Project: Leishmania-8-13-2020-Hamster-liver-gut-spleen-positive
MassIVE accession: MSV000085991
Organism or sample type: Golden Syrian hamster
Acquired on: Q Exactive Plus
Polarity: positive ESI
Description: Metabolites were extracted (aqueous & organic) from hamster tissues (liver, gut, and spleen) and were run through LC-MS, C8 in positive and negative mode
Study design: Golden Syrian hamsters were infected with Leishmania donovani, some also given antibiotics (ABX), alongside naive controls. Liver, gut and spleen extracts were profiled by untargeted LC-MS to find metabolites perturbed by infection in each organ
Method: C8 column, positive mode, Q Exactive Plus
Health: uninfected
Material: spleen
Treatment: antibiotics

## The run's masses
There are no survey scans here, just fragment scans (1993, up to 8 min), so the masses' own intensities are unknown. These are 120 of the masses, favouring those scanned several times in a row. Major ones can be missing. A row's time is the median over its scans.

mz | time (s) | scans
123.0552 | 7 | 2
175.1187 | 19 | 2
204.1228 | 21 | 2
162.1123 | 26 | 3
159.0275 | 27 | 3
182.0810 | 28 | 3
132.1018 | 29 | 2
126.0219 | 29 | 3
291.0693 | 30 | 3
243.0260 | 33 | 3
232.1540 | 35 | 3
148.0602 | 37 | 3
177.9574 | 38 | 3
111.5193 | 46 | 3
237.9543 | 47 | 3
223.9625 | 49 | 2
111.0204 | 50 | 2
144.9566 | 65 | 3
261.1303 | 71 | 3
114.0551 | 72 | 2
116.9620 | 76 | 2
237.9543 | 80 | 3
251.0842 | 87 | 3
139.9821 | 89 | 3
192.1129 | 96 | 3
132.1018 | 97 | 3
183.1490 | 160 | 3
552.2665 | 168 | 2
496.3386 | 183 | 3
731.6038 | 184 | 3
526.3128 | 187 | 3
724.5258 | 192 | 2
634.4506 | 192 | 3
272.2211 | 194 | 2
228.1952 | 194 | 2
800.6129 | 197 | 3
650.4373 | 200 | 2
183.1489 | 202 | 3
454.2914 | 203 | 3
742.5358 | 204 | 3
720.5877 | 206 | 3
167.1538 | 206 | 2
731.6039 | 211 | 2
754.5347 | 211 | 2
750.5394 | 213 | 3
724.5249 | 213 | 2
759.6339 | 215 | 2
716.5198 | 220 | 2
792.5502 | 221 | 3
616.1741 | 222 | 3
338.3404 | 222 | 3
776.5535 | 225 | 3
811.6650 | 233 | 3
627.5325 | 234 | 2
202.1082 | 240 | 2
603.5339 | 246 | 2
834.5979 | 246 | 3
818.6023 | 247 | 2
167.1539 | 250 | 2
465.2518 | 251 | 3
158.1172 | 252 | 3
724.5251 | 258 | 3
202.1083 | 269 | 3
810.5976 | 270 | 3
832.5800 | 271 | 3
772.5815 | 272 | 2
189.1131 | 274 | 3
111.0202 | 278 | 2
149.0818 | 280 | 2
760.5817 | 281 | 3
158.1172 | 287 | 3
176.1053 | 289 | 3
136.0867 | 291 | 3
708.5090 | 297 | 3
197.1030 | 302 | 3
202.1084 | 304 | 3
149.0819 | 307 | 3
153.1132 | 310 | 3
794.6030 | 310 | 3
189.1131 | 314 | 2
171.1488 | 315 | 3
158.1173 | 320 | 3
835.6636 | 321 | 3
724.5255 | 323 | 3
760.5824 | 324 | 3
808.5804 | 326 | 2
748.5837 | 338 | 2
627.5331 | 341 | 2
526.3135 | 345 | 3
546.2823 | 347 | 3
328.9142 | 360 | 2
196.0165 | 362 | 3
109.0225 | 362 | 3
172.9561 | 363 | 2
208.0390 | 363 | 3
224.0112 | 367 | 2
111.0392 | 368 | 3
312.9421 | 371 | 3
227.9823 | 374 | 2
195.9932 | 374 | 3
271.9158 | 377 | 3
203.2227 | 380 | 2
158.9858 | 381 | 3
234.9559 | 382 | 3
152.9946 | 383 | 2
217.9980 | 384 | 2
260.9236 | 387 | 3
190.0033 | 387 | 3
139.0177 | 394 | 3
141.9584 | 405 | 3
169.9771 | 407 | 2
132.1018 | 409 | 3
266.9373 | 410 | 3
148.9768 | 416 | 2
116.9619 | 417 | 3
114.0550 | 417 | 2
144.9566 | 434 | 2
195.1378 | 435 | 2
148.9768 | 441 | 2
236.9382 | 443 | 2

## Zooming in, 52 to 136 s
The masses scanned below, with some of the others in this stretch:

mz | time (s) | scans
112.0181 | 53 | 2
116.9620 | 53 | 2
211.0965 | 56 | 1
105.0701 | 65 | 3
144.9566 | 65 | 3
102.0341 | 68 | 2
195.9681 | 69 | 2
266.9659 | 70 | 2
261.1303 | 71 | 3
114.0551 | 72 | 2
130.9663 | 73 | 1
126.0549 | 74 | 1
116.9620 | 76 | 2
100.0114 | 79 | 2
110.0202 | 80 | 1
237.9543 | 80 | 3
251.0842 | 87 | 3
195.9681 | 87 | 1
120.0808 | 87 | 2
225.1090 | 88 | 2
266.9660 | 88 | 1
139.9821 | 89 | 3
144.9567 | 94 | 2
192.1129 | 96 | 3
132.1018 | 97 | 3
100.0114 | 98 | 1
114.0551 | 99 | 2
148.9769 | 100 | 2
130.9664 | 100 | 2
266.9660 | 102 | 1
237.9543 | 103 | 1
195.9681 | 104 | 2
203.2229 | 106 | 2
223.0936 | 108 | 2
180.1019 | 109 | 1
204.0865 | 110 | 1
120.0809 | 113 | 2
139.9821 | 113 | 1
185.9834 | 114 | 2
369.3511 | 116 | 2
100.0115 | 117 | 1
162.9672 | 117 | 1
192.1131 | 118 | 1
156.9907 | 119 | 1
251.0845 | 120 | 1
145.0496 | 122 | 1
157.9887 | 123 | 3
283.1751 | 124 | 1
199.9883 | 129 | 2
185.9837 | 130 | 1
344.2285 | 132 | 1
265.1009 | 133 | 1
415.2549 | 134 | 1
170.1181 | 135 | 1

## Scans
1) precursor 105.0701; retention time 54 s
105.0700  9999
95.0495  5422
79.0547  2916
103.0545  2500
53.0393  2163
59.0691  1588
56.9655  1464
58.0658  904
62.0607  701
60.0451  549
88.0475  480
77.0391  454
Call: Composition C8H9+; not identified further.

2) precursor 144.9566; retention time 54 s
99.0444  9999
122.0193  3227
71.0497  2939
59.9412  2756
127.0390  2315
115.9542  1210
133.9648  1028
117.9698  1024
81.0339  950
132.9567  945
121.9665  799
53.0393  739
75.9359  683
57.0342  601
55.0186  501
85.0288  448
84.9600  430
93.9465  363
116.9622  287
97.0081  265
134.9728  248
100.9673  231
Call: Unknown.

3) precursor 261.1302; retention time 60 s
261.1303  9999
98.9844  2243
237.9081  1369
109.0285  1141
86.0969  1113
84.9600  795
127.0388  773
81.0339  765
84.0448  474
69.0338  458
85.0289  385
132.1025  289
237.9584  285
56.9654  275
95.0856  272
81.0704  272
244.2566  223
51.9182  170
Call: Small ions: 95.0856 C7H11+, 81.0704 C6H9+, 81.0339 C5H5O+, 69.0338 C4H5O+.

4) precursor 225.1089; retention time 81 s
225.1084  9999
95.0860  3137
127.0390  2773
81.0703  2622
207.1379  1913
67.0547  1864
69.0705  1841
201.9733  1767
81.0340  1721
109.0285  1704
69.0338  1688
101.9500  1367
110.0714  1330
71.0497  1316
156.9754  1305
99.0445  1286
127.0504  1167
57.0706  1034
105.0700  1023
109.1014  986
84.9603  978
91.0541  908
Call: Small ions: 110.0714 C5H8N3+, 109.1014 C8H13+, 99.0445 C5H7O2+, 95.0860 C7H11+, 81.0703 C6H9+, 71.0497 C4H7O+, 69.0705 C5H9+, 69.0338 C4H5O+, 67.0547 C5H7+, 57.0706 C4H9+. Commonly read as 110.0714 (histidine immonium), though other structures fit.

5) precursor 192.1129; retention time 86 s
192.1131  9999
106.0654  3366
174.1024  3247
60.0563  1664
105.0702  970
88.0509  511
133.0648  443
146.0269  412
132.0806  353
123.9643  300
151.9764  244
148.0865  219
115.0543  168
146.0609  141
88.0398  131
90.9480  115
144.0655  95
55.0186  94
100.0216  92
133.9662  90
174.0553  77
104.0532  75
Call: Best ion formula, uncertain: C10H14N3O+.
Annotated peaks: 192.1131 = C10H14N3O+ precursor | 174.1024 = C10H12N3+ | 148.0865 = C8H10N3+ | 146.0609 = C9H8NO+ | 133.0648 = C9H9O+ | 132.0806 = C9H10N+ | 115.0543 = C9H7+ | 106.0654 = C7H8N+ | 105.0702 = C8H9+

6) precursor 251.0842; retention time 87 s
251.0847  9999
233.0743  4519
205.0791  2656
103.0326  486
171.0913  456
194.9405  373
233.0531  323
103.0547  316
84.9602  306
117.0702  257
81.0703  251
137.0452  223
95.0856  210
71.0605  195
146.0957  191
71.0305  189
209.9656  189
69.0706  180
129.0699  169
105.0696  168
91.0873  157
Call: C12H15N2O2S+; most likely C12H14N2O2S as [M+H]+. No structure assigned.
Annotated peaks: 251.0847 = C12H15N2O2S+ precursor | 233.0743 = C12H13N2OS+ | 205.0791 = C11H13N2S+ | 171.0913 = C11H11N2+ | 117.0702 = C9H9+ | 103.0547 = C8H7+ | 103.0326 = C3H7N2S+ | 95.0856 = C7H11+ | 81.0703 = C6H9+ | 71.0605 = C3H7N2+

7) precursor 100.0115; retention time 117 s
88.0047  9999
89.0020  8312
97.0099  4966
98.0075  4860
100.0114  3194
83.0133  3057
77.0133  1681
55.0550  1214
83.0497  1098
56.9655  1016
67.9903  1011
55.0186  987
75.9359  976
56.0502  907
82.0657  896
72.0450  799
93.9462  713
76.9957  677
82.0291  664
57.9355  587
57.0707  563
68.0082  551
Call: No annotation.

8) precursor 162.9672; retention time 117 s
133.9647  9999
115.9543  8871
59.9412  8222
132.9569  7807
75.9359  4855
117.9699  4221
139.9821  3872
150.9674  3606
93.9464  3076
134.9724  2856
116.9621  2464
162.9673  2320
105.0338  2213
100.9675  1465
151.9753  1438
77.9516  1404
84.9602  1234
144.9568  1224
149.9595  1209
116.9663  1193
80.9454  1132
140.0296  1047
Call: Likely inorganic or metal-containing ion.

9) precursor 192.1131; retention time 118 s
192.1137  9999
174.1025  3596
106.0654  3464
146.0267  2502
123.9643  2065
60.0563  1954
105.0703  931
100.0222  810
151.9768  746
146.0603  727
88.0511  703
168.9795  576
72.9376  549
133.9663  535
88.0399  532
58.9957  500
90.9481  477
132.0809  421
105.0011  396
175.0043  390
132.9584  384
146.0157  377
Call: Best ion formula, uncertain: C10H14N3O+.
Annotated peaks: 192.1137 = C10H14N3O+ precursor | 174.1025 = C10H12N3+ | 146.0603 = C9H8NO+ | 132.0809 = C9H10N+ | 106.0654 = C7H8N+ | 105.0703 = C8H9+

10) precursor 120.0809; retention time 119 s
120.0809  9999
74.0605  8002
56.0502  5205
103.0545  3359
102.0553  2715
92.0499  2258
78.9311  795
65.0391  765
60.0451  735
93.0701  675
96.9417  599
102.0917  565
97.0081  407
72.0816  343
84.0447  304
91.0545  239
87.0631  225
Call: Composition C8H10N+; not identified further.
Annotated peaks: 120.0809 = C8H10N+ precursor | 103.0545 = C8H7+ | 93.0701 = C7H9+ | 92.0499 = C6H6N+ | 65.0391 = C5H5+ | 56.0502 = C3H6N+

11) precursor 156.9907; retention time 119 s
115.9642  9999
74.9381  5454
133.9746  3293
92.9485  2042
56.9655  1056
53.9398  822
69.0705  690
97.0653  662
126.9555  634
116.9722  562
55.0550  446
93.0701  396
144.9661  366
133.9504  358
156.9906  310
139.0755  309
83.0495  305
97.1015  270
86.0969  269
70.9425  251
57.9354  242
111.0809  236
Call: Likely inorganic or metal-containing ion.

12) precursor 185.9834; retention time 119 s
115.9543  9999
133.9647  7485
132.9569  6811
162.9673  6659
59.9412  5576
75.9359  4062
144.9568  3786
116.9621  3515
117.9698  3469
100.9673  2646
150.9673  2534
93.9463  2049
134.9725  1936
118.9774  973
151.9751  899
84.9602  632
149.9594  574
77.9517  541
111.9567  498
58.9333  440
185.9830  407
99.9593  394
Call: Likely inorganic or metal-containing ion.

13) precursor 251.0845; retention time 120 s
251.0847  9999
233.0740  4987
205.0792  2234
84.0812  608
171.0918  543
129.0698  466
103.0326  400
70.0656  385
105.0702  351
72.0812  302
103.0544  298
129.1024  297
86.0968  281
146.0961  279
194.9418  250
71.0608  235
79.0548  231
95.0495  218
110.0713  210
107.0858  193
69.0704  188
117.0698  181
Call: C12H15N2O2S+; most likely C12H14N2O2S as [M+H]+. No structure assigned.
Annotated peaks: 251.0847 = C12H15N2O2S+ precursor | 233.0740 = C12H13N2OS+ | 205.0792 = C11H13N2S+ | 171.0918 = C11H11N2+ | 146.0961 = C10H12N+ | 129.0698 = C10H9+ | 105.0702 = C8H9+ | 103.0544 = C8H7+ | 103.0326 = C3H7N2S+ | 95.0495 = C6H7O+ | 84.0812 = C5H10N+ | 79.0548 = C6H7+ | 72.0812 = C4H10N+ | 71.0608 = C3H7N2+ | 70.0656 = C4H8N+

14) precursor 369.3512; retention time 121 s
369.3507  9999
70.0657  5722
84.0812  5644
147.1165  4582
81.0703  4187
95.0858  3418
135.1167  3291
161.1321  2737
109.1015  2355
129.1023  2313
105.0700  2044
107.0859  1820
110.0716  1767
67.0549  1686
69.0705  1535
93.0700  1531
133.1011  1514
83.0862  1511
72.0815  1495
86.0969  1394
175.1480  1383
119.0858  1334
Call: Small ions: 161.1321 C12H17+, 147.1165 C11H15+, 135.1167 C10H15+, 133.1011 C10H13+, 119.0858 C9H11+, 110.0716 C5H8N3+, 109.1015 C8H13+, 107.0859 C8H11+, 105.0700 C8H9+, 95.0858 C7H11+, 93.0700 C7H9+, 86.0969 C5H12N+, 84.0812 C5H10N+, 83.0862 C6H11+, 81.0703 C6H9+, 72.0815 C4H10N+, 70.0657 C4H8N+, 69.0705 C5H9+, 67.0549 C5H7+. Commonly read as 110.0716 (histidine immonium), 86.0969 (leucine or isoleucine immonium), 84.0812 (lysine or pipecolate immonium), though other structures fit.

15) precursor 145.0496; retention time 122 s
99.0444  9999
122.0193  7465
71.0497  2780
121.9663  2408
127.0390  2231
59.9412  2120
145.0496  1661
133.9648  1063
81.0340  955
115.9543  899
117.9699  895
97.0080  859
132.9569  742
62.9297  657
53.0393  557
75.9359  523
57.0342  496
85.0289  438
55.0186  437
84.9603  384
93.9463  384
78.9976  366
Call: Composition C6H9O4+; not identified further. A better scan would help confirm this.
Annotated peaks: 145.0496 = C6H9O4+ precursor | 127.0390 = C6H7O3+ | 99.0444 = C5H7O2+ | 85.0289 = C4H5O2+ | 81.0340 = C5H5O+ | 71.0497 = C4H7O+ | 57.0342 = C3H5O+ | 55.0186 = C3H3O+ | 53.0393 = C4H5+

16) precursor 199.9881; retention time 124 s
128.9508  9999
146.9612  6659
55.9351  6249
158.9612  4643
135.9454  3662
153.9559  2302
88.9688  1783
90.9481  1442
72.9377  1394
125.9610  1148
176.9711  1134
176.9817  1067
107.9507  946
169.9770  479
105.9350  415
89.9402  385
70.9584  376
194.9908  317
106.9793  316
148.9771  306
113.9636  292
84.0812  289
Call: Likely inorganic or metal-containing ion.

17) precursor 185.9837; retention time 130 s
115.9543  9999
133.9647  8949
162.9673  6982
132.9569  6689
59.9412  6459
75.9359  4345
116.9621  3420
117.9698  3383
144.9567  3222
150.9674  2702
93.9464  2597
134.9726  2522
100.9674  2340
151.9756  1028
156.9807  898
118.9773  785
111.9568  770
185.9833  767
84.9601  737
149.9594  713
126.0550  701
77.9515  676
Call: Likely inorganic or metal-containing ion.

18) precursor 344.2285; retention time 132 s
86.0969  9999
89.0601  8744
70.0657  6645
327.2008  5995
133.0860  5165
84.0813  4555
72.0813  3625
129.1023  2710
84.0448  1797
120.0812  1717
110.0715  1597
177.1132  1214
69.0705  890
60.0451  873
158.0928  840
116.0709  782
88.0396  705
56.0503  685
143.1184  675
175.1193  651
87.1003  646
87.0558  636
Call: Best ion formula, uncertain: C14H34NO8+. Class: Organooxygen compounds. A better scan would help confirm this.
Annotated peaks: 327.2008 = C14H31O8+ | 177.1132 = C8H17O4+ | 133.0860 = C6H13O3+ | 89.0601 = C4H9O2+ | 69.0705 = C5H9+

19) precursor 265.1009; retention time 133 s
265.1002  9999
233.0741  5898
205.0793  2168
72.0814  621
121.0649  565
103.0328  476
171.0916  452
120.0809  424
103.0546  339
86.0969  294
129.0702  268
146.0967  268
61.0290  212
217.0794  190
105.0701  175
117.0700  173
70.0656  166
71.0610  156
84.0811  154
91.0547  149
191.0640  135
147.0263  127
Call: Tentative formulas, best first: C13H17N2O2S+ 0.57. The first would be C13H16N2O2S as [M+H]+. If C13H17N2O2S+: fragment formulas: 233.0741 C12H13N2OS+, 205.0793 C11H13N2S+, 171.0916 C11H11N2+, 146.0967 C10H12N+, 129.0702 C10H9+, 121.0649 C8H9O+, 120.0809 C8H10N+, 103.0546 C8H7+, 103.0328 C3H7N2S+, 86.0969 C5H12N+, 72.0814 C4H10N+.

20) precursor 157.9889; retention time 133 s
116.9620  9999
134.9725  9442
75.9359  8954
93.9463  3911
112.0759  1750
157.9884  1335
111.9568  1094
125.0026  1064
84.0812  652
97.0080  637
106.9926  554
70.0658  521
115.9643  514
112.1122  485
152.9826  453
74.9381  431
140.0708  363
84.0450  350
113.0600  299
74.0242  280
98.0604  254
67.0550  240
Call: No confident match or formula.

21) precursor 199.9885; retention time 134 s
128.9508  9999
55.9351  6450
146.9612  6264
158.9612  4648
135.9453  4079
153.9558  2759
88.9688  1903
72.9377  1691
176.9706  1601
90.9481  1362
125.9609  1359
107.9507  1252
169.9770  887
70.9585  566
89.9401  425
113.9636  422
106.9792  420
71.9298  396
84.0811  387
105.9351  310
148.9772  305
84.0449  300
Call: Likely inorganic or metal-containing ion.

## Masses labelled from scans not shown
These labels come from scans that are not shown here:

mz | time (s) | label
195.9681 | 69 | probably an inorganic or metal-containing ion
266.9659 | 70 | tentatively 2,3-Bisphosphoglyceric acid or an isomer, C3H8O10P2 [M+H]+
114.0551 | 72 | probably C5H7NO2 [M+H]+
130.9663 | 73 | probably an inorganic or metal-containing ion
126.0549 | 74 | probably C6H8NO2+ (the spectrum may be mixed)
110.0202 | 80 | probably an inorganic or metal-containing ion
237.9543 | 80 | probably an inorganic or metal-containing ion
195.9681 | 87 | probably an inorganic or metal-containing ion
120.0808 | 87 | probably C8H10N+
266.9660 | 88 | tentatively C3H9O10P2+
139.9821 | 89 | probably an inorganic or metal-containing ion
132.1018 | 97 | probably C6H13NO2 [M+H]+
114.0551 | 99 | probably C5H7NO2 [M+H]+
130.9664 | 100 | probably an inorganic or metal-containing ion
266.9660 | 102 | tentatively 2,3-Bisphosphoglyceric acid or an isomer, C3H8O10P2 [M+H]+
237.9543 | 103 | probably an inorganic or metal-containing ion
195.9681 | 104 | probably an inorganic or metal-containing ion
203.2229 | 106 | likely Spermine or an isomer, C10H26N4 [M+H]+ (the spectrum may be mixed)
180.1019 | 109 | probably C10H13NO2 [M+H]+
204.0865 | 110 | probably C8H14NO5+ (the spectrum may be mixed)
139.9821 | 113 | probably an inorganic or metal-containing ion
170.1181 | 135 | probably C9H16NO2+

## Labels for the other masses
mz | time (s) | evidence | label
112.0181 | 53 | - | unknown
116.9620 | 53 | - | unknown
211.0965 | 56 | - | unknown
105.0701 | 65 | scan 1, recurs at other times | probably C8H9+ (perhaps background, or a peak's tail)
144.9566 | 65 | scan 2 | unknown
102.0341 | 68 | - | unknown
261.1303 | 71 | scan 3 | unknown
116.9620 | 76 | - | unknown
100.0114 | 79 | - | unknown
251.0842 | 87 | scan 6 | probably C12H14N2O2S [M+H]+
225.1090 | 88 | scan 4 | unknown
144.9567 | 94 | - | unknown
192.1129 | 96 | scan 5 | tentatively C10H14N3O+
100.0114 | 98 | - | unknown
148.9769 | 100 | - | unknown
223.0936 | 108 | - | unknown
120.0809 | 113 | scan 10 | C8H10N+
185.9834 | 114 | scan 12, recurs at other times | probably an inorganic or metal-containing ion (perhaps background, or a peak's tail)
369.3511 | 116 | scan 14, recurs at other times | unknown (perhaps background, or a peak's tail)
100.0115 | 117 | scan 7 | unknown
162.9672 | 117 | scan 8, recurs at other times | probably an inorganic or metal-containing ion (perhaps background, or a peak's tail)
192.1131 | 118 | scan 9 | tentatively C10H14N3O+
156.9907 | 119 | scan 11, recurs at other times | probably an inorganic or metal-containing ion (perhaps background, or a peak's tail)
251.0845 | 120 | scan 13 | probably C12H14N2O2S [M+H]+
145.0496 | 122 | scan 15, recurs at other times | probably C6H9O4+ (perhaps background, or a peak's tail)
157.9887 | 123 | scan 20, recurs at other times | unknown (perhaps background, or a peak's tail)
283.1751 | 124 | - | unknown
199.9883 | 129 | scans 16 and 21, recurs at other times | probably an inorganic or metal-containing ion (perhaps background, or a peak's tail)
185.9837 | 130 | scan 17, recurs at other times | probably an inorganic or metal-containing ion (perhaps background, or a peak's tail)
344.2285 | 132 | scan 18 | tentatively C14H34NO8+
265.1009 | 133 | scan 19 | unknown
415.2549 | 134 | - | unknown